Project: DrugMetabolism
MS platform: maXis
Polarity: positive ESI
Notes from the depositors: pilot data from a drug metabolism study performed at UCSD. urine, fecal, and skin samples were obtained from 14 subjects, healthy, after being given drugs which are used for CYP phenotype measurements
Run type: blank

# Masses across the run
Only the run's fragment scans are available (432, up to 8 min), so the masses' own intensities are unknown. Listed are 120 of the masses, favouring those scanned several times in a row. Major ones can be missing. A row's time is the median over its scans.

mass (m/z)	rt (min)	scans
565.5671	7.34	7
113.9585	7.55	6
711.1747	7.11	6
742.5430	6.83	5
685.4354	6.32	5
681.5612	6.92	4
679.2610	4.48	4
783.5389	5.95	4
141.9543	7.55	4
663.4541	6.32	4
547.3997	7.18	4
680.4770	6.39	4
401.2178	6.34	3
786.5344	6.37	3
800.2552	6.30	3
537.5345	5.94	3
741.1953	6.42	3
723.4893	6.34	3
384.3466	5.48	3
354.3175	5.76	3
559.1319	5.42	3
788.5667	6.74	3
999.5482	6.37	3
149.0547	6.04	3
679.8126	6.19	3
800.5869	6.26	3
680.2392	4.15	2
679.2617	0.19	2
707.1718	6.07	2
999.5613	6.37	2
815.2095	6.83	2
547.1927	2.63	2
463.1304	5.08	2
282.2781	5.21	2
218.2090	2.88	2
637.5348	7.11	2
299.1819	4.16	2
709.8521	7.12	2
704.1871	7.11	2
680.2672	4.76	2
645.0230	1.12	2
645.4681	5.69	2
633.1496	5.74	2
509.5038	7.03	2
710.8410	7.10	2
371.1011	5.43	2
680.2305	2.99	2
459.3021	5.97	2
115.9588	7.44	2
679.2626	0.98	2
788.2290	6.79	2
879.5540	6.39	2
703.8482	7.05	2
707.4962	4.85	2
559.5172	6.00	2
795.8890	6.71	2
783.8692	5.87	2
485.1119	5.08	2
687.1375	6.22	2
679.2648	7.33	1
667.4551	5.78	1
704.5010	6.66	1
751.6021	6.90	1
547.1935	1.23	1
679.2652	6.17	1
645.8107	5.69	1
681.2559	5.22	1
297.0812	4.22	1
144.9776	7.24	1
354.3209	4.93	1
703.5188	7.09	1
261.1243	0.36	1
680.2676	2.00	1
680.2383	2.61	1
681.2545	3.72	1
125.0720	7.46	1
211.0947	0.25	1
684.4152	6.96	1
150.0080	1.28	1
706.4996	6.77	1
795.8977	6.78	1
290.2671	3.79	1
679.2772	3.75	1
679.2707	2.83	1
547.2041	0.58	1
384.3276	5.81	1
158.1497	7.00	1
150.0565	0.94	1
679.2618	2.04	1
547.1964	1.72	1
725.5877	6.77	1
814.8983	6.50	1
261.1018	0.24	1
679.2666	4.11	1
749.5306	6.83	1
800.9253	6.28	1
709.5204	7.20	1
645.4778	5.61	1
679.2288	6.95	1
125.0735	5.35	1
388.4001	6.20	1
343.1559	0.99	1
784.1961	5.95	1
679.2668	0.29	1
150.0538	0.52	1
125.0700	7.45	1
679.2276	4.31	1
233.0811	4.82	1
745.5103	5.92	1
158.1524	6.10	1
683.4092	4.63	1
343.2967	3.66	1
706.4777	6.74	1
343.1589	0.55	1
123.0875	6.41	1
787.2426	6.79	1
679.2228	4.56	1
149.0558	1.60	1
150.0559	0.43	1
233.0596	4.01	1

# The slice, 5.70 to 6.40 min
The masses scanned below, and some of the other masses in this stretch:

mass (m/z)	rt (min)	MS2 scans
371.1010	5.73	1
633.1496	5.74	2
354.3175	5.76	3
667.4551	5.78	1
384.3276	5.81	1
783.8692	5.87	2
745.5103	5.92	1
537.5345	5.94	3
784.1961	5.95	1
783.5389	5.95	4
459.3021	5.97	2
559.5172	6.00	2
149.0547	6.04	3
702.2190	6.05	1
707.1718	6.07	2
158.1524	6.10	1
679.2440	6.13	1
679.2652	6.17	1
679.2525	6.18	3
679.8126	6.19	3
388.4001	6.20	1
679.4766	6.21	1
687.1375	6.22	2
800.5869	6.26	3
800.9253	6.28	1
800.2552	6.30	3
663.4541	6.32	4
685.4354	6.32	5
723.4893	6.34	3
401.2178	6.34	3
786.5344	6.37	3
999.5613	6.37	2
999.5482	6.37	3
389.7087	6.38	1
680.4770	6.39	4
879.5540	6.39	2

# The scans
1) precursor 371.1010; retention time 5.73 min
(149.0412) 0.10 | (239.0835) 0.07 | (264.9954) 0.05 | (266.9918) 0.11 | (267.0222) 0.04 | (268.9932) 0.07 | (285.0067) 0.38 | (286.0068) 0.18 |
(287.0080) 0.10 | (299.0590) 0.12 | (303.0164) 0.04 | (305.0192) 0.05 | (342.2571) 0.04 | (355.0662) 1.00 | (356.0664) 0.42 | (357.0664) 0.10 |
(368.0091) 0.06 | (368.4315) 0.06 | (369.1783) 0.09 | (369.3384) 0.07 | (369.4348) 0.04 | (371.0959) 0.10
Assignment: Reads as siloxane background ion. Confidence 0.95.

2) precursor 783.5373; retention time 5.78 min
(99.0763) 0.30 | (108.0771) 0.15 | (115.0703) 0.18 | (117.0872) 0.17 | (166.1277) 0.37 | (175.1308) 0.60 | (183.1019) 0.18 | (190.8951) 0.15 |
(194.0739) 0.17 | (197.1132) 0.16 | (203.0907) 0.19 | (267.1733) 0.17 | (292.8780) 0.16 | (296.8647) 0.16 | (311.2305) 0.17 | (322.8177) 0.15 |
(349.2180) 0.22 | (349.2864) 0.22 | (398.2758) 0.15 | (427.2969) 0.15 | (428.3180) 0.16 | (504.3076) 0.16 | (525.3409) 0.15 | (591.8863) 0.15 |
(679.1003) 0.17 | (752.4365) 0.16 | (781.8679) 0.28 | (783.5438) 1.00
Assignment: Best ion formula, uncertain: C45H77NaO7P+. Another ion of the same compound would help confirm this.

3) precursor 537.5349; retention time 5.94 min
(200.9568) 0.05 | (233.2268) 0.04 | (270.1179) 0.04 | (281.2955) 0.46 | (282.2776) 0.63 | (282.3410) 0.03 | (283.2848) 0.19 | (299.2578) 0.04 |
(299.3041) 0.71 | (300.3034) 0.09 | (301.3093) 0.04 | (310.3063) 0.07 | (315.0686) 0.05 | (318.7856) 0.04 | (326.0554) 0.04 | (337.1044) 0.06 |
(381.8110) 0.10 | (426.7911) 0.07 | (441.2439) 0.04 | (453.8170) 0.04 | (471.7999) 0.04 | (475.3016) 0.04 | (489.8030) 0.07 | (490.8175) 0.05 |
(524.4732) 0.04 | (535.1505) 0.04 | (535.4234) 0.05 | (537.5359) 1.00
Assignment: [M+H]+ of C34H68N2O2; a weak lead is N-[2-(hexadecanoylamino)ethyl]hexadecanamide, CCCCCCCCCCCCCCCC(=O)NCCNC(=O)CCCCCCCCCCCCCCC or something close to it. Confidence 0.61. Likely class: Fatty Acyls.
Peak formulas, by exact mass: 233.2268 = C17H29+; 281.2955 = C18H37N2+; 282.2776 = C18H36NO+; 299.3041 = C18H39N2O+; 310.3063 = C20H40NO+; 537.5359 = C34H69N2O2+ (precursor)

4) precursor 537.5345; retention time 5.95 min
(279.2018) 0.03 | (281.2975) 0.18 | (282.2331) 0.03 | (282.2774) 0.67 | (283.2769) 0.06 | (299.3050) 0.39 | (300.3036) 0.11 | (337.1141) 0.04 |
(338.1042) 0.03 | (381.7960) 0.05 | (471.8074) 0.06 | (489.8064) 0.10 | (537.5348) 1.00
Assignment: [M+H]+ of C34H68N2O2; a weak lead is N-[2-(hexadecanoylamino)ethyl]hexadecanamide, CCCCCCCCCCCCCCCC(=O)NCCNC(=O)CCCCCCCCCCCCCCC or something close to it. Confidence 0.62. Likely class: Fatty Acyls. A better scan would help confirm this.
Peak formulas, by exact mass: 282.2774 = C18H36NO+; 299.3050 = C18H39N2O+; 537.5348 = C34H69N2O2+ (precursor)

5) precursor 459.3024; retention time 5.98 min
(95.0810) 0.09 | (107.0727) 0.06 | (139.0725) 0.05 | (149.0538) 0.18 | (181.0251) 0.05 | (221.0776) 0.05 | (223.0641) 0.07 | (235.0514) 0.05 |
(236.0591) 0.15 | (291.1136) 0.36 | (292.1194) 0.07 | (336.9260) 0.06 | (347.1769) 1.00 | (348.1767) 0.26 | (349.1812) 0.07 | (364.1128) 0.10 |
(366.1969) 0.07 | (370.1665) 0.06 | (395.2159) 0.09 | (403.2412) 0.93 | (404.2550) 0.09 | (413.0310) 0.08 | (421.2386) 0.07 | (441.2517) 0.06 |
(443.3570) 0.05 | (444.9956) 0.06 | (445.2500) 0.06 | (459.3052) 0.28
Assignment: Likely formula C28H43O3P ([M+H]+, ion C28H44O3P+). Confidence 0.85. Likely class: Benzene and substituted derivatives. A better scan would help confirm this.
Peak formulas, by exact mass: 291.1136 = C16H20O3P+; 347.1769 = C20H28O3P+; 403.2412 = C24H36O3P+ (C4H8 lost); 459.3052 = C28H44O3P+ (precursor)
Possible structures for C28H43O3P [M+H]+ (probability): bis(2,4-ditert-butylphenyl) hydrogen phosphite, CC(C)(C)c1ccc(OP(O)Oc2ccc(C(C)(C)C)cc2C(C)(C)C)c(C(C)(C)C)c1: 0.44; bis(3,5-ditert-butylphenyl) hydrogen phosphite, CC(C)(C)c1cc(OP(O)Oc2cc(C(C)(C)C)cc(C(C)(C)C)c2)cc(C(C)(C)C)c1: 0.03; bis(3,4-ditert-butylphenyl) hydrogen phosphite, CC(C)(C)c1ccc(OP(O)Oc2ccc(C(C)(C)C)c(C(C)(C)C)c2)cc1C(C)(C)C: 0.03; other: 0.50

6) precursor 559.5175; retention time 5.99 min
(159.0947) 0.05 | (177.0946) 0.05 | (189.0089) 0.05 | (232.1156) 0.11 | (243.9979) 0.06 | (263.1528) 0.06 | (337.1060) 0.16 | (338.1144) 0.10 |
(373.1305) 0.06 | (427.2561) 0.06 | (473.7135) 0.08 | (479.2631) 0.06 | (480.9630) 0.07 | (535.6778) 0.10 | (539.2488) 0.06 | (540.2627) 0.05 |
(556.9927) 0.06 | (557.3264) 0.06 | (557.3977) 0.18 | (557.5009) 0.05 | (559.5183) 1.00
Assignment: Elutes with scan 3, and together they fit one molecule, C34H68N2O2, as [M+H]+ there and [M+Na]+ here. So this ion is probably C34H68N2NaO2+.

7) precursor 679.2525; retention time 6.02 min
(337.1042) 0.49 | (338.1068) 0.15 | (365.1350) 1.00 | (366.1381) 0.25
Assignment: Candidate ion formulas, none certain: C40H39O10+, score 0.19.

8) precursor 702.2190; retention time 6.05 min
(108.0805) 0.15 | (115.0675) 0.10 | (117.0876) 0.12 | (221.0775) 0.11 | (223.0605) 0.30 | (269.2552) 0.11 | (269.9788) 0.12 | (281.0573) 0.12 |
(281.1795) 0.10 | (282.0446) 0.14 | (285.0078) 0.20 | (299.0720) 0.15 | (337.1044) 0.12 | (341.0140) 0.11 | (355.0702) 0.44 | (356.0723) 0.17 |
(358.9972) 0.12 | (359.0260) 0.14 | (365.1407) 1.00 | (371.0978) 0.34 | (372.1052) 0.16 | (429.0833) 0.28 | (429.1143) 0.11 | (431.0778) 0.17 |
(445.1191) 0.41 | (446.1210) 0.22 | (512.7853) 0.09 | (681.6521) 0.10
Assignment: Reads as siloxane background ion. A better scan would help confirm this. Confidence 0.80.

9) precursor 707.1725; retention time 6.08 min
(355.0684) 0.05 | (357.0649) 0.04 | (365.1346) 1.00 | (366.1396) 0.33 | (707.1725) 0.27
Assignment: Candidate ion formulas, none certain: C22H35N4O22+, score 0.13.

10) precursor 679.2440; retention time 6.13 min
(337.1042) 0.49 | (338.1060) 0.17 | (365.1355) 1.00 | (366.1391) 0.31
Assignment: Candidate ion formulas, none certain: C29H43O18+, score 0.40.

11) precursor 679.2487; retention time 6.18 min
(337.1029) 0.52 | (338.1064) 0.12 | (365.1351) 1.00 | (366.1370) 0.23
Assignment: Candidate ion formulas, none certain: C29H43O18+, score 0.08.

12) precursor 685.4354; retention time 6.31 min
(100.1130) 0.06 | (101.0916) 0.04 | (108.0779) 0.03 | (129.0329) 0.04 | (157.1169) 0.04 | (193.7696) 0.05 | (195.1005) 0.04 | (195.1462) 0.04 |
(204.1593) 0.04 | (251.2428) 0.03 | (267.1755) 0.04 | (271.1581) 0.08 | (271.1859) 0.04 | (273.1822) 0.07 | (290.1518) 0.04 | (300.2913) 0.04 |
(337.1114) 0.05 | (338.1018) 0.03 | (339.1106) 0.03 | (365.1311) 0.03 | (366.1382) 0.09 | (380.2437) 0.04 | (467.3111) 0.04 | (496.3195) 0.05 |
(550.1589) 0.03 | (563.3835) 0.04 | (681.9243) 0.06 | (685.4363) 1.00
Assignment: Ion formula C42H63NaO4P+; adduct and structure open. Another ion of the same compound would help confirm this.

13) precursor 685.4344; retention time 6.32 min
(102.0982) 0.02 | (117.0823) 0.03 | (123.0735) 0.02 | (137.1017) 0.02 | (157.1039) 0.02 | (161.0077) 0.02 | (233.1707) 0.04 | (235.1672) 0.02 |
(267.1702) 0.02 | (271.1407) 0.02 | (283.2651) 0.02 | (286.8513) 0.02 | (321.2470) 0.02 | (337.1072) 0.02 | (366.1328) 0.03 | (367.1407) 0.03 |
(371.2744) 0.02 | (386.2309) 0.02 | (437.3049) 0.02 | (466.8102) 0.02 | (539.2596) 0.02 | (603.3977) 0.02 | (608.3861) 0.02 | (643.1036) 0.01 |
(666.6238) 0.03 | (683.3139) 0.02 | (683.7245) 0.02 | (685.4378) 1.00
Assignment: Ion formula C42H63NaO4P+; adduct and structure open. Another ion of the same compound would help confirm this.

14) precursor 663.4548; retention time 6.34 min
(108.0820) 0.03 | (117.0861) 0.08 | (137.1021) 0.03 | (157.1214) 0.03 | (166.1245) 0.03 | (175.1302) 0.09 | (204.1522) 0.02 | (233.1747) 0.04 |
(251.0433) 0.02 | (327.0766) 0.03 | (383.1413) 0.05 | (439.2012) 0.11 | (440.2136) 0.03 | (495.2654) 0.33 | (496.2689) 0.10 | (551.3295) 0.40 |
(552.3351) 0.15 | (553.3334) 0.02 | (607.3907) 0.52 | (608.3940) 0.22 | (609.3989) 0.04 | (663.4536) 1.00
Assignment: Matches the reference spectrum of Tris(2,4-di-tert-butylphenyl)phosphate. Formula C42H63O4P, ion [M+H]+, structure CC(C)(C)c1ccc(OP(=O)(Oc2ccc(C(C)(C)C)cc2C(C)(C)C)Oc2ccc(C(C)(C)C)cc2C(C)(C)C)c(C(C)(C)C)c1. Class: Organic phosphoric acids and derivatives.
Peak formulas, by exact mass: 383.1413 = C22H24O4P+; 439.2012 = C26H32O4P+; 495.2654 = C30H40O4P+; 551.3295 = C34H48O4P+; 607.3907 = C38H56O4P+ (C4H8 lost); 663.4536 = C42H64O4P+ (precursor)

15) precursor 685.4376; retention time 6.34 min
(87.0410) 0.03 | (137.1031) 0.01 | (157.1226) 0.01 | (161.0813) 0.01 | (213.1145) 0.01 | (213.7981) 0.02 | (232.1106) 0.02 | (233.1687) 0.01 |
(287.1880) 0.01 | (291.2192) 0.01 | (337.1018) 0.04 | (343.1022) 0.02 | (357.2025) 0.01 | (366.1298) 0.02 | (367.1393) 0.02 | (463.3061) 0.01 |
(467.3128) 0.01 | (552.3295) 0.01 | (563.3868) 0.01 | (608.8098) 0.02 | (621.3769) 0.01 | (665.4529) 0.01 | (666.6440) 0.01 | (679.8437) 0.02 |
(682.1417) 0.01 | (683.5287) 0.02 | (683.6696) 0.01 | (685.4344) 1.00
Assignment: Appears at about the same time as scan 14, and together they fit one molecule, C42H63O4P, as [M+H]+ there and [M+Na]+ here. So this ion is probably C42H63NaO4P+.

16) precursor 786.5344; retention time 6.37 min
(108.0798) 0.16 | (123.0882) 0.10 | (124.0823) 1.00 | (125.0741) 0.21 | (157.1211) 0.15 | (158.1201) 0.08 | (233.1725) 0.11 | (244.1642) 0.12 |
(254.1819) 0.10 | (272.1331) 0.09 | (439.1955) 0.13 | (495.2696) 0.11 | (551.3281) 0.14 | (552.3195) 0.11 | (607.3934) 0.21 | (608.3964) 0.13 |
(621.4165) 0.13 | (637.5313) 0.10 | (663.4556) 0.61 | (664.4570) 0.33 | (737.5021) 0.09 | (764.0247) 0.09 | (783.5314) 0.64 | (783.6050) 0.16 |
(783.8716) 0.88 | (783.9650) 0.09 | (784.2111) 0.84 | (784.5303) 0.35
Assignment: Best ion formula, uncertain: C42H77NO10P+. A better scan would help confirm this. Much of the strong signal is not assigned to this ion.

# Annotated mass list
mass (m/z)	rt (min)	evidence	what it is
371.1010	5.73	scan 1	probably a siloxane background ion
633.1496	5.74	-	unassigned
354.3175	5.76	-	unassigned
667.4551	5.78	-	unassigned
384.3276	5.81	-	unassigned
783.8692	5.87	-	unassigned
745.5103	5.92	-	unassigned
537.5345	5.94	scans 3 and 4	tentatively N-[2-(hexadecanoylamino)ethyl]hexadecanamide or an isomer, C34H68N2O2 [M+H]+, usually a lab contaminant
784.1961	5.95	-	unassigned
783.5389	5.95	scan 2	tentatively C45H77NaO7P+
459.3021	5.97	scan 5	probably C28H43O3P [M+H]+
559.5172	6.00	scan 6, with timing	probably [M+Na]+ of the molecule that gives 537.5345 (tentatively N-[2-(hexadecanoylamino)ethyl]hexadecanamide or an isomer), usually a lab contaminant
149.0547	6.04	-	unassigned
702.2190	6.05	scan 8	probably a siloxane background ion
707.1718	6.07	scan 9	unassigned
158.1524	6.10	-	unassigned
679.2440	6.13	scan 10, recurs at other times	unassigned (perhaps background, or a peak's tail)
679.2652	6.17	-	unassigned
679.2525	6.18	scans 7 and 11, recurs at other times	unassigned (perhaps background, or a peak's tail)
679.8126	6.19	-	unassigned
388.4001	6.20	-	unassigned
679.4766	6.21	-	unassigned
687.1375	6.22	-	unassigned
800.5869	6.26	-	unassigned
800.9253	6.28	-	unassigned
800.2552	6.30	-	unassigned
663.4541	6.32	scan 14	putatively Tris(2,4-di-tert-butylphenyl)phosphate, C42H63O4P [M+H]+, usually a lab contaminant
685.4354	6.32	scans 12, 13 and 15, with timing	probably [M+Na]+ of the molecule that gives 663.4541 (putatively Tris(2,4-di-tert-butylphenyl)phosphate), usually a lab contaminant
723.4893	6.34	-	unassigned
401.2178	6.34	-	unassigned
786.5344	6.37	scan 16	tentatively C42H77NO10P+ (the spectrum may be mixed)
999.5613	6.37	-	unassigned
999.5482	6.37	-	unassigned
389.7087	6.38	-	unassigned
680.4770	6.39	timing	probably [M+NH4]+ of the molecule that gives 663.4541 (putatively Tris(2,4-di-tert-butylphenyl)phosphate), usually a lab contaminant
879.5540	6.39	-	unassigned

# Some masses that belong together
- At 5.94 min, 2 masses probably come from one molecule, tentatively N-[2-(hexadecanoylamino)ethyl]hexadecanamide or an isomer (C34H68N2O2), usually a lab contaminant: 537.5345 [M+H]+ and 559.5172 [M+Na]+.
- At 6.32 min, 3 masses probably come from one molecule, putatively Tris(2,4-di-tert-butylphenyl)phosphate (C42H63O4P), usually a lab contaminant: 663.4541 [M+H]+, 685.4354 [M+Na]+ and 680.4770 [M+NH4]+.